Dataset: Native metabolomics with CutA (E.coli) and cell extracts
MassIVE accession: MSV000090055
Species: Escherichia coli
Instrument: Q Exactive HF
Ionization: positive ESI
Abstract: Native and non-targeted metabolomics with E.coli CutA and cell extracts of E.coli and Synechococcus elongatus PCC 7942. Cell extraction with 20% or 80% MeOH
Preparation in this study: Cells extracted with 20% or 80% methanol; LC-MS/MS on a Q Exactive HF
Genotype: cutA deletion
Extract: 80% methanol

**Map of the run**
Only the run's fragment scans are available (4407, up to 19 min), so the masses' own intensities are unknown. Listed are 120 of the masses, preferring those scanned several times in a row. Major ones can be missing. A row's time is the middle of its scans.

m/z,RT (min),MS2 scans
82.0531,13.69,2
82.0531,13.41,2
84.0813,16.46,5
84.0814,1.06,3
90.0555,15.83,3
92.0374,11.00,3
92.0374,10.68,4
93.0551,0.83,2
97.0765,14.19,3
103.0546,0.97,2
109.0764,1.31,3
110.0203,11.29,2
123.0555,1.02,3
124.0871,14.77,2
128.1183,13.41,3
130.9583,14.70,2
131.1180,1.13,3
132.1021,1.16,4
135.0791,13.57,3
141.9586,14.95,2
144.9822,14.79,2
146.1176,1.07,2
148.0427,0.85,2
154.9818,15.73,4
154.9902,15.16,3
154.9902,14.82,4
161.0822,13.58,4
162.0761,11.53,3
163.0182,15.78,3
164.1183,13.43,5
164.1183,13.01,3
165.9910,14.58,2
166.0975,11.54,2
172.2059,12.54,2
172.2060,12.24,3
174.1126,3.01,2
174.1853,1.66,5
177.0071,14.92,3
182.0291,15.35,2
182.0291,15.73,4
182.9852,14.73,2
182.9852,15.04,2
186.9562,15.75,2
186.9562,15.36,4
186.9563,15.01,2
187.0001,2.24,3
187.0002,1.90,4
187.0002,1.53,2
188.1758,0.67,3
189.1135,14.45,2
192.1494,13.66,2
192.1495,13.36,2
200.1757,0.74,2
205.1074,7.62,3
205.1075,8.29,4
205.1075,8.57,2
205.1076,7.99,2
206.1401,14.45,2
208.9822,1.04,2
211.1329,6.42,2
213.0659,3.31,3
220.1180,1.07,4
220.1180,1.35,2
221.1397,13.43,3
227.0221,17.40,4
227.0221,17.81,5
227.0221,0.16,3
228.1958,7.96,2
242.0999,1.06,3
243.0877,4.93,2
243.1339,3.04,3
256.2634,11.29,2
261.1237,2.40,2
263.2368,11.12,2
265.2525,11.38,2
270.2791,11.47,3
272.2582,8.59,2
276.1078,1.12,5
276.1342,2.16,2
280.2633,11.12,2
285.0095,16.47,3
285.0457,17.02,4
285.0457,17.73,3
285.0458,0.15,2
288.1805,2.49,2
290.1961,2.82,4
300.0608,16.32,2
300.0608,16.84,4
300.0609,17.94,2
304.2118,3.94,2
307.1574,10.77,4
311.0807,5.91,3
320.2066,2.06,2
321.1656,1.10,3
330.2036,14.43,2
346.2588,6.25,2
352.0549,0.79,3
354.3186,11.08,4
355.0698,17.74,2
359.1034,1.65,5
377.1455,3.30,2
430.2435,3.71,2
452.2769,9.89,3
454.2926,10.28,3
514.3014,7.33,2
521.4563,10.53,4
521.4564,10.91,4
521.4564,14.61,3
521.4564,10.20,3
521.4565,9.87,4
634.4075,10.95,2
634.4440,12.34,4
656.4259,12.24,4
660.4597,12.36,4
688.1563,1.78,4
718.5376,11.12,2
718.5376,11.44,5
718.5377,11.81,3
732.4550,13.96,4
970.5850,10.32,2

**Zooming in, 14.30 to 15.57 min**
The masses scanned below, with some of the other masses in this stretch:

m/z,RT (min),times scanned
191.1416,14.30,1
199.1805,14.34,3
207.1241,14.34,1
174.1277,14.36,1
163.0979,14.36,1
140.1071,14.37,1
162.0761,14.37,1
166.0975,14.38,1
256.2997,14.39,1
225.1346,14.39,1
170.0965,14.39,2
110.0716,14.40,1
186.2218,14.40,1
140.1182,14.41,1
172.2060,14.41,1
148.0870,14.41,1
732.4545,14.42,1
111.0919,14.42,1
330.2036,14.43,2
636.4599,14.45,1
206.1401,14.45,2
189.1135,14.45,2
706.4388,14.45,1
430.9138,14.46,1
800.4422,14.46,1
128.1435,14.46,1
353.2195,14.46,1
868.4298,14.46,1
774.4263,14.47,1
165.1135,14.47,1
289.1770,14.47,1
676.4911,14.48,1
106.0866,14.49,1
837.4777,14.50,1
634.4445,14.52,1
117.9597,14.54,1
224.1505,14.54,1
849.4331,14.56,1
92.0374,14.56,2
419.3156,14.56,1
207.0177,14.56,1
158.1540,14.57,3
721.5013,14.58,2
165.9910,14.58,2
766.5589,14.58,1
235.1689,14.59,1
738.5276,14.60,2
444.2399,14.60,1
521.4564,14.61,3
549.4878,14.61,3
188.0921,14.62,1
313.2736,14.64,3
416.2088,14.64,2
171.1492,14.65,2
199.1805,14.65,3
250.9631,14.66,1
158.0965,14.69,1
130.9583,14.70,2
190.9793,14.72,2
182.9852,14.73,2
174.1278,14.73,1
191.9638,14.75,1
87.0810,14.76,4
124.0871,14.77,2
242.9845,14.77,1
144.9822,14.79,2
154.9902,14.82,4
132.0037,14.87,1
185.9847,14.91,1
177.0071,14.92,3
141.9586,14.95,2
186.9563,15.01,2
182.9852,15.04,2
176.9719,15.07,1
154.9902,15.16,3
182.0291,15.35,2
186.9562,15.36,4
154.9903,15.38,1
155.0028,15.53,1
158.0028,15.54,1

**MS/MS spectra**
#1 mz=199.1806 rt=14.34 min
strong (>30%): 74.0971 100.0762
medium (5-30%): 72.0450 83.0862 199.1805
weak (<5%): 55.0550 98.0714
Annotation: C11H23N2O+; most likely C11H22N2O as [M+H]+. No structure assigned. (p = 0.96). Class: Organic carbonic acids and derivatives.
Peak assignments:
m/z 199.1805 C11H23N2O+ (precursor)
m/z 100.0762 C5H10NO+ (C6H13N lost)
m/z 83.0862 C6H11+ (C5H12N2O lost)
m/z 74.0971 C4H12N+ (C7H11NO lost)
m/z 72.0450 C3H6NO+ (C8H17N lost)
Possible structures for C11H22N2O [M+H]+ (probability):
3-cyclohexyl-1,1-diethylurea, CCN(CC)C(=O)NC1CCCCC1, p=0.20
other, p=0.80

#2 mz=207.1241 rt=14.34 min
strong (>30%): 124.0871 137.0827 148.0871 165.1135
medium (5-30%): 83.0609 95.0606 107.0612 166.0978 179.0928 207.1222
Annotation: Ion formula C10H15N4O+; adduct and structure open. (p = 1.00).
Peak assignments:
m/z 207.1222 C10H15N4O+ (precursor)
m/z 179.0928 C8H11N4O+ (C2H4 lost)
m/z 166.0978 C8H12N3O+ (C2H3N lost)
m/z 165.1135 C8H13N4+ (C2H2O lost)
m/z 148.0871 C8H10N3+ (C2H5NO lost)
m/z 137.0827 C6H9N4+ (C4H6O lost)
m/z 124.0871 C6H10N3+ (C4H5NO lost)
m/z 107.0612 C6H7N2+ (C4H8N2O lost)
m/z 95.0606 C5H7N2+ (C5H8N2O lost)
m/z 83.0609 C4H7N2+ (C6H8N2O lost)

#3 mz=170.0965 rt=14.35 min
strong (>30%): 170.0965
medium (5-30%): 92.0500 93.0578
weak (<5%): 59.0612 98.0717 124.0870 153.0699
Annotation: Ion formula C12H12N+; adduct and structure open. (p = 1.00). Class: Benzene and substituted derivatives.
Peak assignments:
m/z 170.0965 C12H12N+ (precursor)
m/z 153.0699 C12H9+ (NH3 lost)
m/z 93.0578 C6H7N+•
m/z 92.0500 C6H6N+ (C6H6 lost)

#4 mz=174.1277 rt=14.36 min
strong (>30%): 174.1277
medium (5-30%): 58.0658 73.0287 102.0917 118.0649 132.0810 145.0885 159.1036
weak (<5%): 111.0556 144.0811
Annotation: Ion formula C12H16N+; adduct and structure open. (p = 1.00).
Peak assignments:
m/z 174.1277 C12H16N+ (precursor)
m/z 145.0885 C10H11N+•
m/z 144.0811 C10H10N+ (C2H6 lost)
m/z 132.0810 C9H10N+ (C3H6 lost)
m/z 118.0649 C8H8N+ (C4H8 lost)
m/z 58.0658 C3H8N+ (C9H8 lost)
Possible structures for C12H15N [M+H]+ (probability):
2,2,4-Trimethyl-1,2-dihydroquinoline, CC1=CC(C)(C)Nc2ccccc21, p=0.34
other, p=0.66

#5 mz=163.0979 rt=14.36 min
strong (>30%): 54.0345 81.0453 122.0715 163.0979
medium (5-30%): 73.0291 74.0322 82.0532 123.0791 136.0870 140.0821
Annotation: Ion formula C8H11N4+; adduct and structure open. (p = 1.00).
Peak assignments:
m/z 163.0979 C8H11N4+ (precursor)
m/z 136.0870 C7H10N3+ (HCN lost)
m/z 122.0715 C6H8N3+ (C2H3N lost)
m/z 81.0453 C4H5N2+ (C4H6N2 lost)
m/z 54.0345 C3H4N+ (C5H7N3 lost)

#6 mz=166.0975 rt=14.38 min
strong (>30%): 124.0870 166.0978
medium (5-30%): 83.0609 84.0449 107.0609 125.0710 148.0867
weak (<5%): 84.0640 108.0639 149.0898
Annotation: Ion formula C8H12N3O+; adduct and structure open. (p = 1.00). Class: Organonitrogen compounds.
Peak assignments:
m/z 166.0978 C8H12N3O+ (precursor)
m/z 148.0867 C8H10N3+ (H2O lost)
m/z 125.0710 C6H9N2O+ (C2H3N lost)
m/z 124.0870 C6H10N3+ (C2H2O lost)
m/z 107.0609 C6H7N2+ (C2H5NO lost)
m/z 84.0449 C4H6NO+ (C4H6N2 lost)
m/z 83.0609 C4H7N2+ (C4H5NO lost)

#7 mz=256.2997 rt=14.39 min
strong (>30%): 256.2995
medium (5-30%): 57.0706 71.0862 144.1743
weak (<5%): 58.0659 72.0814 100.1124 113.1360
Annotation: Ion formula C17H38N+; adduct and structure open. (p = 1.00). Class: Organonitrogen compounds.
Peak assignments:
m/z 256.2995 C17H38N+ (precursor)
m/z 144.1743 C9H22N+ (C8H16 lost)
m/z 100.1124 C6H14N+ (C11H24 lost)
m/z 72.0814 C4H10N+ (C13H28 lost)
m/z 71.0862 C5H11+ (C12H27N lost)
m/z 58.0659 C3H8N+ (C14H30 lost)
m/z 57.0706 C4H9+ (C13H29N lost)

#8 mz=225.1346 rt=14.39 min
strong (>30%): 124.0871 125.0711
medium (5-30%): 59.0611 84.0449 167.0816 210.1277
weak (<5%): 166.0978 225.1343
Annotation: Ion formula C10H17N4O2+; adduct and structure open. This ion alone may not settle the call. (p = 0.96).
Peak assignments:
m/z 225.1343 C10H17N4O2+ (precursor)
m/z 167.0816 C8H11N2O2+ (C2H6N2 lost)
m/z 125.0711 C6H9N2O+ (C4H8N2O lost)
m/z 124.0871 C6H10N3+ (C4H7NO2 lost)
m/z 84.0449 C4H6NO+ (C6H11N3O lost)
m/z 59.0611 C2H7N2+ (C8H10N2O2 lost)

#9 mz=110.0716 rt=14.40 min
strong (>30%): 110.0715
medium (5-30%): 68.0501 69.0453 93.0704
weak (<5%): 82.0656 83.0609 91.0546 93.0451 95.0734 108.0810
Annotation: Ion formula C5H8N3+; adduct and structure open. (p = 1.00).
Peak assignments:
m/z 110.0715 C5H8N3+ (precursor)
m/z 93.0451 C5H5N2+ (NH3 lost)
m/z 83.0609 C4H7N2+ (HCN lost)
m/z 69.0453 C3H5N2+ (C2H3N lost)
m/z 68.0501 C4H6N+ (CH2N2 lost)

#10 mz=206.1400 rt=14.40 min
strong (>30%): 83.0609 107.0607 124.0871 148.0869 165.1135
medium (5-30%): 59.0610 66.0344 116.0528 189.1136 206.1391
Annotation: Ion formula C10H16N5+; adduct and structure open. (p = 1.00).
Peak assignments:
m/z 206.1391 C10H16N5+ (precursor)
m/z 189.1136 C10H13N4+ (NH3 lost)
m/z 165.1135 C8H13N4+ (C2H3N lost)
m/z 148.0869 C8H10N3+ (C2H6N2 lost)
m/z 124.0871 C6H10N3+ (C4H6N2 lost)
m/z 107.0607 C6H7N2+ (C4H9N3 lost)
m/z 83.0609 C4H7N2+ (C6H9N3 lost)
m/z 66.0344 C4H4N+ (C6H12N4 lost)
m/z 59.0610 C2H7N2+ (C8H9N3 lost)

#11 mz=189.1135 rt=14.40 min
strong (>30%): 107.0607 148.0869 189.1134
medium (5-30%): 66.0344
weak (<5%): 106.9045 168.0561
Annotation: Ion formula C10H13N4+; adduct and structure open. (p = 1.00).
Peak assignments:
m/z 189.1134 C10H13N4+ (precursor)
m/z 148.0869 C8H10N3+ (C2H3N lost)
m/z 107.0607 C6H7N2+ (C4H6N2 lost)
m/z 66.0344 C4H4N+ (C6H9N3 lost)

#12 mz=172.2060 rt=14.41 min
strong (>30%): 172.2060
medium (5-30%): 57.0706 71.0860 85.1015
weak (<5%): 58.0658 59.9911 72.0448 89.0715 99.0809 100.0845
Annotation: C11H26N+; most likely C11H25N as [M+H]+. No structure assigned. (p = 0.95). Class: Organonitrogen compounds.
Peak assignments:
m/z 172.2060 C11H26N+ (precursor)
m/z 85.1015 C6H13+ (C5H13N lost)
m/z 71.0860 C5H11+ (C6H15N lost)
m/z 58.0658 C3H8N+ (C8H18 lost)
m/z 57.0706 C4H9+ (C7H17N lost)
Possible structures for C11H25N [M+H]+ (probability):
N,N-dimethylnonan-1-amine, CCCCCCCCCN(C)C, p=0.05
undecan-1-amine, CCCCCCCCCCCN, p=0.05
N-ethylnonan-2-amine, CCCCCCCC(C)NCC, p=0.04
other, p=0.86

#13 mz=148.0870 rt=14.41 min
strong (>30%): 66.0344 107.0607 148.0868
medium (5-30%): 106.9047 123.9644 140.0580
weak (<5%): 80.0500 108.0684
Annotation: Ion formula C8H10N3+; adduct and structure open. (p = 1.00).
Peak assignments:
m/z 148.0868 C8H10N3+ (precursor)
m/z 107.0607 C6H7N2+ (C2H3N lost)
m/z 80.0500 C5H6N+ (C3H4N2 lost)
m/z 66.0344 C4H4N+ (C4H6N2 lost)

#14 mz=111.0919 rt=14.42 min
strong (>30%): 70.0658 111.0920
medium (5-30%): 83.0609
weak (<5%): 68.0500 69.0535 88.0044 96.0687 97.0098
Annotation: Ion formula C6H11N2+; adduct and structure open. (p = 0.99).
Peak assignments:
m/z 111.0920 C6H11N2+ (precursor)
m/z 83.0609 C4H7N2+ (C2H4 lost)
m/z 70.0658 C4H8N+ (C2H3N lost)
m/z 68.0500 C4H6N+ (C2H5N lost)

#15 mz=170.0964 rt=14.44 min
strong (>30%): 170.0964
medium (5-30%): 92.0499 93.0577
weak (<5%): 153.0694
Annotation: Ion formula C12H12N+; adduct and structure open. (p = 1.00). Class: Benzene and substituted derivatives.
Peak assignments:
m/z 170.0964 C12H12N+ (precursor)
m/z 153.0694 C12H9+ (NH3 lost)
m/z 93.0577 C6H7N+•
m/z 92.0499 C6H6N+ (C6H6 lost)

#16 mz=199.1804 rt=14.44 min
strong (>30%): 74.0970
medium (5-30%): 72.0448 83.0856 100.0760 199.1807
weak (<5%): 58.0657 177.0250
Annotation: C11H23N2O+; most likely C11H22N2O as [M+H]+. No structure assigned. (p = 0.96). Class: Organic carbonic acids and derivatives.
Peak assignments:
m/z 199.1807 C11H23N2O+ (precursor)
m/z 100.0760 C5H10NO+ (C6H13N lost)
m/z 83.0856 C6H11+ (C5H12N2O lost)
m/z 74.0970 C4H12N+ (C7H11NO lost)
m/z 72.0448 C3H6NO+ (C8H17N lost)
Possible structures for C11H22N2O [M+H]+ (probability):
3-cyclohexyl-1,1-diethylurea, CCN(CC)C(=O)NC1CCCCC1, p=0.20
other, p=0.80

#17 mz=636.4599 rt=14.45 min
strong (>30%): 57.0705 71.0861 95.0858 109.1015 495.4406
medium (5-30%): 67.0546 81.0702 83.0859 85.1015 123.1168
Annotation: PE 28:0, C33H66NO8P, [M+H]+; phosphatidylethanolamine by its class-specific fragments. Only the total of carbons and double bonds is known.
Peak assignments:
m/z 495.4406 C31H59O4+ (C2H8NO4P lost)
m/z 123.1168 C9H15+
m/z 109.1015 C8H13+
m/z 95.0858 C7H11+
m/z 85.1015 C6H13+
m/z 83.0859 C6H11+
m/z 81.0702 C6H9+
m/z 71.0861 C5H11+
m/z 67.0546 C5H7+
m/z 57.0705 C4H9+

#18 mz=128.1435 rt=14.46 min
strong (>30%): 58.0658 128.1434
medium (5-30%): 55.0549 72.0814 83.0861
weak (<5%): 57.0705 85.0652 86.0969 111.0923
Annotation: C8H18N+; most likely C8H17N as [M+H]+. No structure assigned. (p = 0.91). Class: Organonitrogen compounds.
Peak assignments:
m/z 128.1434 C8H18N+ (precursor)
m/z 86.0969 C5H12N+ (C3H6 lost)
m/z 83.0861 C6H11+ (C2H7N lost)
m/z 72.0814 C4H10N+ (C4H8 lost)
m/z 58.0658 C3H8N+ (C5H10 lost)
m/z 55.0549 C4H7+ (C4H11N lost)
Possible structures for C8H17N [M+H]+ (probability):
N-ethylhex-2-en-1-amine, CCCC=CCNCC, p=0.10
N,N,4-trimethylpent-3-en-1-amine, CC(C)=CCCN(C)C, p=0.08
other, p=0.82

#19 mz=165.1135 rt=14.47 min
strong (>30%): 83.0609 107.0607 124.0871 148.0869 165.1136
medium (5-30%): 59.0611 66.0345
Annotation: Ion formula C8H13N4+; adduct and structure open. (p = 1.00).
Peak assignments:
m/z 165.1136 C8H13N4+ (precursor)
m/z 148.0869 C8H10N3+ (NH3 lost)
m/z 124.0871 C6H10N3+ (C2H3N lost)
m/z 107.0607 C6H7N2+ (C2H6N2 lost)
m/z 83.0609 C4H7N2+ (C4H6N2 lost)
m/z 66.0345 C4H4N+ (C4H9N3 lost)
m/z 59.0611 C2H7N2+ (C6H6N2 lost)

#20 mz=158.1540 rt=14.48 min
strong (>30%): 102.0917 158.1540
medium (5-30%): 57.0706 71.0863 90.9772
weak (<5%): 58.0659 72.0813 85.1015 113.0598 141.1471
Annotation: C9H20NO+; most likely C9H19NO as [M+H]+. No structure assigned. (p = 0.93).
Peak assignments:
m/z 158.1540 C9H20NO+ (precursor)
m/z 102.0917 C5H12NO+ (C4H8 lost)
m/z 85.1015 C6H13+ (C3H7NO lost)
m/z 72.0813 C4H10N+ (C5H10O lost)
m/z 71.0863 C5H11+ (C4H9NO lost)
m/z 58.0659 C3H8N+ (C6H12O lost)
m/z 57.0706 C4H9+ (C5H11NO lost)

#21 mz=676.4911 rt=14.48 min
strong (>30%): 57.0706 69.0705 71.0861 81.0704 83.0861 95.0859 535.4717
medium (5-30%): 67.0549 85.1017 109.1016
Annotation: Level 3: PE 31:1 | C36H70NO8P | [M+H]+.
Peak assignments:
m/z 109.1016 C8H13+
m/z 95.0859 C7H11+
m/z 85.1017 C6H13+
m/z 83.0861 C6H11+
m/z 81.0704 C6H9+
m/z 71.0861 C5H11+
m/z 69.0705 C5H9+
m/z 67.0549 C5H7+
m/z 57.0706 C4H9+

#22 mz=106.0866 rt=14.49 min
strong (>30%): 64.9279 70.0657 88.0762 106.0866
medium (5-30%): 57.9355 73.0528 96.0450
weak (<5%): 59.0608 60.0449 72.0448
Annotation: Neutral formula C4H11NO2 ([M+H]+); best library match Diethanolamine, SMILES OCCNCCO. Belongs to Organic nitrogen compounds / Organonitrogen compounds.
Peak assignments:
m/z 106.0866 C4H12NO2+ (precursor)
m/z 88.0762 C4H10NO+ (H2O lost)
m/z 70.0657 C4H8N+ (2 H2O lost)

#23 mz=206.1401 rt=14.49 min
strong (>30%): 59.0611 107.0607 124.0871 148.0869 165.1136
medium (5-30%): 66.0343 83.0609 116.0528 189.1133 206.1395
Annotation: Ion formula C10H16N5+; adduct and structure open. (p = 1.00).
Peak assignments:
m/z 206.1395 C10H16N5+ (precursor)
m/z 189.1133 C10H13N4+ (NH3 lost)
m/z 165.1136 C8H13N4+ (C2H3N lost)
m/z 148.0869 C8H10N3+ (C2H6N2 lost)
m/z 124.0871 C6H10N3+ (C4H6N2 lost)
m/z 107.0607 C6H7N2+ (C4H9N3 lost)
m/z 83.0609 C4H7N2+ (C6H9N3 lost)
m/z 66.0343 C4H4N+ (C6H12N4 lost)
m/z 59.0611 C2H7N2+ (C8H9N3 lost)

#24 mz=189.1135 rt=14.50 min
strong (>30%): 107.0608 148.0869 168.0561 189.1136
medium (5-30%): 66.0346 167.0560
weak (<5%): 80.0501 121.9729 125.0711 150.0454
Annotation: Ion formula C10H13N4+; adduct and structure open. (p = 1.00).
Peak assignments:
m/z 189.1136 C10H13N4+ (precursor)
m/z 148.0869 C8H10N3+ (C2H3N lost)
m/z 107.0608 C6H7N2+ (C4H6N2 lost)
m/z 66.0346 C4H4N+ (C6H9N3 lost)

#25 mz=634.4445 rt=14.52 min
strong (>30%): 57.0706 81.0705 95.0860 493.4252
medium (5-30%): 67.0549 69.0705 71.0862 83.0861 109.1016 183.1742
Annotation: phosphatidylethanolamine; PE 28:1; C33H64NO8P; [M+H]+.
Peak assignments:
m/z 493.4252 C31H57O4+ (C2H8NO4P lost)
m/z 183.1742 C12H23O+
m/z 109.1016 C8H13+
m/z 95.0860 C7H11+
m/z 83.0861 C6H11+
m/z 81.0705 C6H9+
m/z 71.0862 C5H11+
m/z 69.0705 C5H9+
m/z 67.0549 C5H7+
m/z 57.0706 C4H9+

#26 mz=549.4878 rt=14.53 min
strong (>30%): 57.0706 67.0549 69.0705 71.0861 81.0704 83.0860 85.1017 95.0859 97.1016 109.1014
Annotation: C35H65O4+; most likely C35H66O5 as [M+H-H2O]+. No structure assigned. (p = 0.97). Class: Glycerolipids.
Peak assignments:
m/z 109.1014 C8H13+
m/z 97.1016 C7H13+
m/z 95.0859 C7H11+
m/z 85.1017 C6H13+
m/z 83.0860 C6H11+
m/z 81.0704 C6H9+
m/z 71.0861 C5H11+
m/z 69.0705 C5H9+
m/z 67.0549 C5H7+
m/z 57.0706 C4H9+

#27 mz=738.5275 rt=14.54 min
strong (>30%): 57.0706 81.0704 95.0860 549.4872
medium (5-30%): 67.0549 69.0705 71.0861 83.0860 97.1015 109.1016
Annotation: Lipid: PG 32:1 (C38H73O10P, [M+NH4]+).
Peak assignments:
m/z 109.1016 C8H13+
m/z 97.1015 C7H13+
m/z 95.0860 C7H11+
m/z 83.0860 C6H11+
m/z 81.0704 C6H9+
m/z 71.0861 C5H11+
m/z 69.0705 C5H9+
m/z 67.0549 C5H7+
m/z 57.0706 C4H9+

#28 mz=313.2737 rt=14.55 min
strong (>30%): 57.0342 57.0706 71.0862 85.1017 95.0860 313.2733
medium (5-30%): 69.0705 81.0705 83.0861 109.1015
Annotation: Likely the lipid MG 16:0 (C19H38O4, [M+H-H2O]+). (p = 0.84).
Peak assignments:
m/z 313.2733 C19H37O3+ (precursor)
m/z 109.1015 C8H13+
m/z 95.0860 C7H11+
m/z 85.1017 C6H13+
m/z 83.0861 C6H11+
m/z 81.0705 C6H9+
m/z 71.0862 C5H11+
m/z 69.0705 C5H9+
m/z 57.0706 C4H9+
m/z 57.0342 C3H5O+

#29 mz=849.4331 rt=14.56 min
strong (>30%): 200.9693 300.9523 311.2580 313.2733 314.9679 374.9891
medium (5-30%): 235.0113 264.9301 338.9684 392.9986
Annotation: No confident formula. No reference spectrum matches.

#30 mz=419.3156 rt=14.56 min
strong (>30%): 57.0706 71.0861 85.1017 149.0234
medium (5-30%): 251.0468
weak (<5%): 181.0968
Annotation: By mass alone: 149.0234 C8H5O3+, 85.1017 C6H13+, 71.0861 C5H11+. No confident formula. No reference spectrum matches.

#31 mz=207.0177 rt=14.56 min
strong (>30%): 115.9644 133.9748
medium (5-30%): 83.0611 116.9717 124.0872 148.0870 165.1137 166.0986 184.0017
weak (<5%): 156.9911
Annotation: By mass alone: 83.0611 C4H7N2+. No confident formula. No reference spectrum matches.

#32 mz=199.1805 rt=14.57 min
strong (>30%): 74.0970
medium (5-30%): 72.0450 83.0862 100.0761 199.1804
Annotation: C11H23N2O+; most likely C11H22N2O as [M+H]+. No structure assigned. (p = 0.96). Class: Organic carbonic acids and derivatives.
Peak assignments:
m/z 199.1804 C11H23N2O+ (precursor)
m/z 100.0761 C5H10NO+ (C6H13N lost)
m/z 83.0862 C6H11+ (C5H12N2O lost)
m/z 74.0970 C4H12N+ (C7H11NO lost)
m/z 72.0450 C3H6NO+ (C8H17N lost)
Possible structures for C11H22N2O [M+H]+ (probability):
3-cyclohexyl-1,1-diethylurea, CCN(CC)C(=O)NC1CCCCC1, p=0.20
other, p=0.80

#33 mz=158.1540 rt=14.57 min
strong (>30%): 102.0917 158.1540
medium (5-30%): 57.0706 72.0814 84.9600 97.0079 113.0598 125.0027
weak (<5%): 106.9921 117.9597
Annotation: C9H20NO+; most likely C9H19NO as [M+H]+. No structure assigned. (p = 0.91).
Peak assignments:
m/z 158.1540 C9H20NO+ (precursor)
m/z 102.0917 C5H12NO+ (C4H8 lost)
m/z 72.0814 C4H10N+ (C5H10O lost)
m/z 57.0706 C4H9+ (C5H11NO lost)

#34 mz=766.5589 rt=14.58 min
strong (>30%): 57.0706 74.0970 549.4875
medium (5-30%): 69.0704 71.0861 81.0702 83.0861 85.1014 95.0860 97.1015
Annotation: Best ion formula, uncertain: C40H81NO10P+. (p = 0.67).
Peak assignments:
m/z 549.4875 C35H65O4+
m/z 97.1015 C7H13+
m/z 95.0860 C7H11+
m/z 85.1014 C6H13+
m/z 83.0861 C6H11+
m/z 81.0702 C6H9+
m/z 71.0861 C5H11+
m/z 69.0704 C5H9+
m/z 57.0706 C4H9+

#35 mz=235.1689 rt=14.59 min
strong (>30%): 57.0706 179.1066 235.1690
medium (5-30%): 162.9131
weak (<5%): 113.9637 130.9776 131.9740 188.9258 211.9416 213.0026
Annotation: [M+H]+ of C15H22O2; a weak lead is 3,5-Ditert-butyl-4-hydroxybenzaldehyde, CC(C)(C)c1cc(C=O)cc(C(C)(C)C)c1O or something close to it. (p = 0.53).
Peak assignments:
m/z 235.1690 C15H23O2+ (precursor)
m/z 179.1066 C11H15O2+ (C4H8 lost)
m/z 57.0706 C4H9+ (C11H14O2 lost)
Possible structures for C15H22O2 [M+H]+ (probability):
3,5-Ditert-butyl-4-hydroxybenzaldehyde, CC(C)(C)c1cc(C=O)cc(C(C)(C)C)c1O, p=0.34
3,5-Di-tert-butylsalicylaldehyde, CC(C)(C)c1cc(C=O)c(O)c(C(C)(C)C)c1, p=0.07
other, p=0.59

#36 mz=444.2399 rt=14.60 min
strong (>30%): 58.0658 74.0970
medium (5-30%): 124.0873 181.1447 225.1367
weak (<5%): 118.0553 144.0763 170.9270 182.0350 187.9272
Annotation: By mass alone: 124.0873 C6H10N3+, 74.0970 C4H12N+. No confident formula. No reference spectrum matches.

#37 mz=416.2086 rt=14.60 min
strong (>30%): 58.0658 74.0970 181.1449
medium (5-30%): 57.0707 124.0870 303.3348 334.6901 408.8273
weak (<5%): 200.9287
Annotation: By mass alone: 124.0870 C6H10N3+, 74.0970 C4H12N+. No confident formula. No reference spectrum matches.

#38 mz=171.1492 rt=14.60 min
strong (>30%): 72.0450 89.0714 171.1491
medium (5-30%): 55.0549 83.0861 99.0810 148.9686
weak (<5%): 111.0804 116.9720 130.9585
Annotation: C9H19N2O+; most likely C9H18N2O as [M+H]+. No structure assigned. (p = 0.89).
Peak assignments:
m/z 171.1491 C9H19N2O+ (precursor)
m/z 99.0810 C6H11O+ (C3H8N2 lost)
m/z 89.0714 C3H9N2O+ (C6H10 lost)
m/z 83.0861 C6H11+ (C3H8N2O lost)
m/z 72.0450 C3H6NO+ (C6H13N lost)
m/z 55.0549 C4H7+ (C5H12N2O lost)
Possible structures for C9H18N2O [M+H]+ (probability):
3-Cyclohexyl-1,1-dimethylurea, CN(C)C(=O)NC1CCCCC1, p=0.28
other, p=0.72

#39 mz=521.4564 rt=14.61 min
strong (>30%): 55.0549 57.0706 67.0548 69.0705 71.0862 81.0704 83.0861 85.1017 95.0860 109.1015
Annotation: C33H61O4+; most likely C33H62O5 as [M+H-H2O]+. No structure assigned. (p = 0.93). Class: Glycerolipids.
Peak assignments:
m/z 109.1015 C8H13+
m/z 95.0860 C7H11+
m/z 85.1017 C6H13+
m/z 83.0861 C6H11+
m/z 81.0704 C6H9+
m/z 71.0862 C5H11+
m/z 69.0705 C5H9+
m/z 67.0548 C5H7+
m/z 57.0706 C4H9+
m/z 55.0549 C4H7+

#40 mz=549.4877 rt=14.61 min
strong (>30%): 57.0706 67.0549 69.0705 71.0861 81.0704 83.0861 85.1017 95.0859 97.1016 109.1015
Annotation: C35H65O4+; most likely C35H66O5 as [M+H-H2O]+. No structure assigned. (p = 0.97). Class: Glycerolipids.
Peak assignments:
m/z 109.1015 C8H13+
m/z 97.1016 C7H13+
m/z 95.0859 C7H11+
m/z 85.1017 C6H13+
m/z 83.0861 C6H11+
m/z 81.0704 C6H9+
m/z 71.0861 C5H11+
m/z 69.0705 C5H9+
m/z 67.0549 C5H7+
m/z 57.0706 C4H9+

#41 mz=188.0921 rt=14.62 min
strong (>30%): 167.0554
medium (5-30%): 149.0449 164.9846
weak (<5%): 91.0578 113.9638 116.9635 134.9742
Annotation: Reads as siloxane background ion. (p = 0.95)

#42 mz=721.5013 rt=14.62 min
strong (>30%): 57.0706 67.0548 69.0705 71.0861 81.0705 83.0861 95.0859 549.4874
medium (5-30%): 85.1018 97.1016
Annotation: C38H74O10P+; most likely C38H73O10P as [M+H]+. No structure assigned. (p = 0.96). Class: Glycerophospholipids.
Peak assignments:
m/z 549.4874 C35H65O4+ (C3H9O6P lost)
m/z 97.1016 C7H13+
m/z 95.0859 C7H11+
m/z 85.1018 C6H13+
m/z 83.0861 C6H11+
m/z 81.0705 C6H9+
m/z 71.0861 C5H11+
m/z 69.0705 C5H9+
m/z 67.0548 C5H7+
m/z 57.0706 C4H9+

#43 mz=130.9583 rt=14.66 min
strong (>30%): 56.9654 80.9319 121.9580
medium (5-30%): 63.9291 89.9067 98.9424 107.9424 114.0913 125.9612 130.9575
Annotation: Reads as inorganic or metal-containing ion. (p = 0.80)

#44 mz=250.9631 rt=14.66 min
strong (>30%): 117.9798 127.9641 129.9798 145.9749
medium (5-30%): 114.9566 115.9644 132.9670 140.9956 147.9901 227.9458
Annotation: Reads as inorganic or metal-containing ion. (p = 0.80)

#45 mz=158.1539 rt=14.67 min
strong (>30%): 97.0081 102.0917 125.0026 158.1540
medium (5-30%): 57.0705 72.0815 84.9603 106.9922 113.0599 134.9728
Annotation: C9H20NO+; most likely C9H19NO as [M+H]+. No structure assigned.

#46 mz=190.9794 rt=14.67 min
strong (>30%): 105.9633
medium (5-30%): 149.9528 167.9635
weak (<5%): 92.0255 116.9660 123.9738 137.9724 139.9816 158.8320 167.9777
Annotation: Reads as inorganic or metal-containing ion. (p = 0.80)

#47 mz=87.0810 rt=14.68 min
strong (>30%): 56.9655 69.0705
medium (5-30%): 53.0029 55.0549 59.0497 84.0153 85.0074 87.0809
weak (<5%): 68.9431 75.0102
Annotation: C5H11O+; most likely C5H10O as [M+H]+. No structure assigned. (p = 0.88).
Peak assignments:
m/z 87.0809 C5H11O+ (precursor)
m/z 69.0705 C5H9+ (H2O lost)
m/z 59.0497 C3H7O+ (C2H4 lost)
m/z 55.0549 C4H7+ (CH4O lost)
Possible structures for C5H10O [M+H]+ (probability):
Pentanal, CCCCC=O, p=0.20
Cyclopentanol, OC1CCCC1, p=0.06
1-Penten-3-ol, C=CC(O)CC, p=0.05
Tetrahydropyran, C1CCOCC1, p=0.05
other, p=0.64

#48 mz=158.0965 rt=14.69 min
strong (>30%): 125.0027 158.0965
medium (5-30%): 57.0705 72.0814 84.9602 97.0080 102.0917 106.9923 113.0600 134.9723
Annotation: Best ion formula, uncertain: C11H12N+. May be an in-source fragment.

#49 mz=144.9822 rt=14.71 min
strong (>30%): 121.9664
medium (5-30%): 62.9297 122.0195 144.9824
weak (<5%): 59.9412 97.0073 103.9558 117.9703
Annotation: Reads as inorganic or metal-containing ion. (p = 0.80)

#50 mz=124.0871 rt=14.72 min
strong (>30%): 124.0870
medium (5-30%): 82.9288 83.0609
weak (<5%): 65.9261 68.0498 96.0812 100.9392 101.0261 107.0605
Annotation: Best ion formula, uncertain: C6H10N3+.

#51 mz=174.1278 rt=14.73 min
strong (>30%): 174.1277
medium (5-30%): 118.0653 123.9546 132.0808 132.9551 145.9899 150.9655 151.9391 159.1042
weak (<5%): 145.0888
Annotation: C12H16N+; most likely C12H15N as [M+H]+. No structure assigned.

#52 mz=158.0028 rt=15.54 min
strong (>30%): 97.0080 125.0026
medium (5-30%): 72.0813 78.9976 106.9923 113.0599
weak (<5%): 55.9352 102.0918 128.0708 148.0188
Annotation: No confident formula. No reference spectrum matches.

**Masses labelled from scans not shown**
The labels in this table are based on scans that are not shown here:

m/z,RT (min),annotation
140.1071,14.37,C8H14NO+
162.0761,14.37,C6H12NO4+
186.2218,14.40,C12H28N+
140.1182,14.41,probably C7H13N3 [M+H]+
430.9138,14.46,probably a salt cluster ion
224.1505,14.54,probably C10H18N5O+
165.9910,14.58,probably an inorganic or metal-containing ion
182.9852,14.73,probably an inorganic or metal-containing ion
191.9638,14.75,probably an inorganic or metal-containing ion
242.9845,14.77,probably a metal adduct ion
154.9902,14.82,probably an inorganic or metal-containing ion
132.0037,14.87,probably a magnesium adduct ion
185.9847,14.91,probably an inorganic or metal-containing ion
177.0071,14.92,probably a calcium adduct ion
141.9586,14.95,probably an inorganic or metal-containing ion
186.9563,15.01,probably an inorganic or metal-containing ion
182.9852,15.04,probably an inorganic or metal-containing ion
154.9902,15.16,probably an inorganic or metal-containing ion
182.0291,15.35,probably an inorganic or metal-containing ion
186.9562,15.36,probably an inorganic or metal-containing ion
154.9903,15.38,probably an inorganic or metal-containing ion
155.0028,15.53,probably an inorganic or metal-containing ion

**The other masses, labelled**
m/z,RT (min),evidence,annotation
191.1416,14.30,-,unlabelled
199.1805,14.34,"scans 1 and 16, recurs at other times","probably C11H22N2O [M+H]+ (perhaps background, or a peak's tail)"
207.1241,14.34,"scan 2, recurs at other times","C10H15N4O+ (perhaps background, or a peak's tail)"
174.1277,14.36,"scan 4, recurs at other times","C12H16N+ (perhaps background, or a peak's tail)"
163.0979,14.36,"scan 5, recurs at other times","C8H11N4+ (perhaps background, or a peak's tail)"
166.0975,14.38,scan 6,C8H12N3O+
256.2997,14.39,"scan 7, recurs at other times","C17H38N+ (perhaps background, or a peak's tail)"
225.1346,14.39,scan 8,probably C10H17N4O2+
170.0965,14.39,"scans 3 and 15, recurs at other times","C12H12N+ (perhaps background, or a peak's tail)"
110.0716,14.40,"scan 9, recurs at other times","C5H8N3+ (perhaps background, or a peak's tail)"
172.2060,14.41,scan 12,probably C11H25N [M+H]+
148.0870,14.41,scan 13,C8H10N3+
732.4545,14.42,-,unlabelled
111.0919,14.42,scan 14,C6H11N2+
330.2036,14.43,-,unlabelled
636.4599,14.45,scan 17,"PE 28:0, C33H66NO8P [M+H]+"
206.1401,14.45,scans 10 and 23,C10H16N5+
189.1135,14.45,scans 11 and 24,C10H13N4+
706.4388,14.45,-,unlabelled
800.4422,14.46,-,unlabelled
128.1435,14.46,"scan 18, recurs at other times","probably C8H17N [M+H]+ (perhaps background, or a peak's tail)"
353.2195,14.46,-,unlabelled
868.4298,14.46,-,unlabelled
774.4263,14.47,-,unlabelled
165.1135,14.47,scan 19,C8H13N4+
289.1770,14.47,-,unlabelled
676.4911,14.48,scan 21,"PE 31:1, C36H70NO8P [M+H]+"
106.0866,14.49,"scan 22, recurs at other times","putatively Diethanolamine, C4H11NO2 [M+H]+, usually a lab contaminant (perhaps background, or a peak's tail)"
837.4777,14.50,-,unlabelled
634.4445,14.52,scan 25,"PE 28:1, C33H64NO8P [M+H]+"
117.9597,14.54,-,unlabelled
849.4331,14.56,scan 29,unlabelled
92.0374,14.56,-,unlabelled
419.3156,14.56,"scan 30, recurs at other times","unlabelled (perhaps background, or a peak's tail)"
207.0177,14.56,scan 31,unlabelled
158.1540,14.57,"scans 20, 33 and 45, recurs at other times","probably C9H19NO [M+H]+ (perhaps background, or a peak's tail)"
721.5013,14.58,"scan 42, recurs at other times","probably C38H73O10P [M+H]+ (perhaps background, or a peak's tail)"
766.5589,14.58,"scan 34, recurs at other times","tentatively C40H81NO10P+ (perhaps background, or a peak's tail)"
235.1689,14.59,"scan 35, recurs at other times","tentatively 3,5-Ditert-butyl-4-hydroxybenzaldehyde or an isomer, C15H22O2 [M+H]+, usually a lab contaminant (perhaps background, or a peak's tail)"
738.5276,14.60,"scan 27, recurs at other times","PG 32:1 or its isomer BMP, C38H73O10P [M+NH4]+ (perhaps background, or a peak's tail)"
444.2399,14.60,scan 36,unlabelled
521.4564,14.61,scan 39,probably C33H62O5 [M+H-H2O]+
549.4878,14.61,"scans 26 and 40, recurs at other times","probably C35H66O5 [M+H-H2O]+ (perhaps background, or a peak's tail)"
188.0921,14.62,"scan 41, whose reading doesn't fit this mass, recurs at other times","unlabelled (perhaps background, or a peak's tail)"
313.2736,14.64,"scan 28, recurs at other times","likely MG 16:0, C19H38O4 [M+H-H2O]+ (perhaps background, or a peak's tail)"
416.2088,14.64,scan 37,unlabelled
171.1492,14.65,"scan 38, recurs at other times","probably C9H18N2O [M+H]+ (perhaps background, or a peak's tail)"
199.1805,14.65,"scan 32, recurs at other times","probably C11H22N2O [M+H]+ (perhaps background, or a peak's tail)"
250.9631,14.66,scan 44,probably an inorganic or metal-containing ion
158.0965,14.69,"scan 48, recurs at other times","tentatively C11H12N+ (perhaps background, or a peak's tail)"
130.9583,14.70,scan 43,probably an inorganic or metal-containing ion
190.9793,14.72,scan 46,probably an inorganic or metal-containing ion
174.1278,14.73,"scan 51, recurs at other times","probably C12H15N [M+H]+ (perhaps background, or a peak's tail)"
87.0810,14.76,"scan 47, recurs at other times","probably C5H10O [M+H]+ (perhaps background, or a peak's tail)"
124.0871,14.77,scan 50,tentatively C6H10N3+
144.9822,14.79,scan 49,probably an inorganic or metal-containing ion
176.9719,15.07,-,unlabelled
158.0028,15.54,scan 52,unlabelled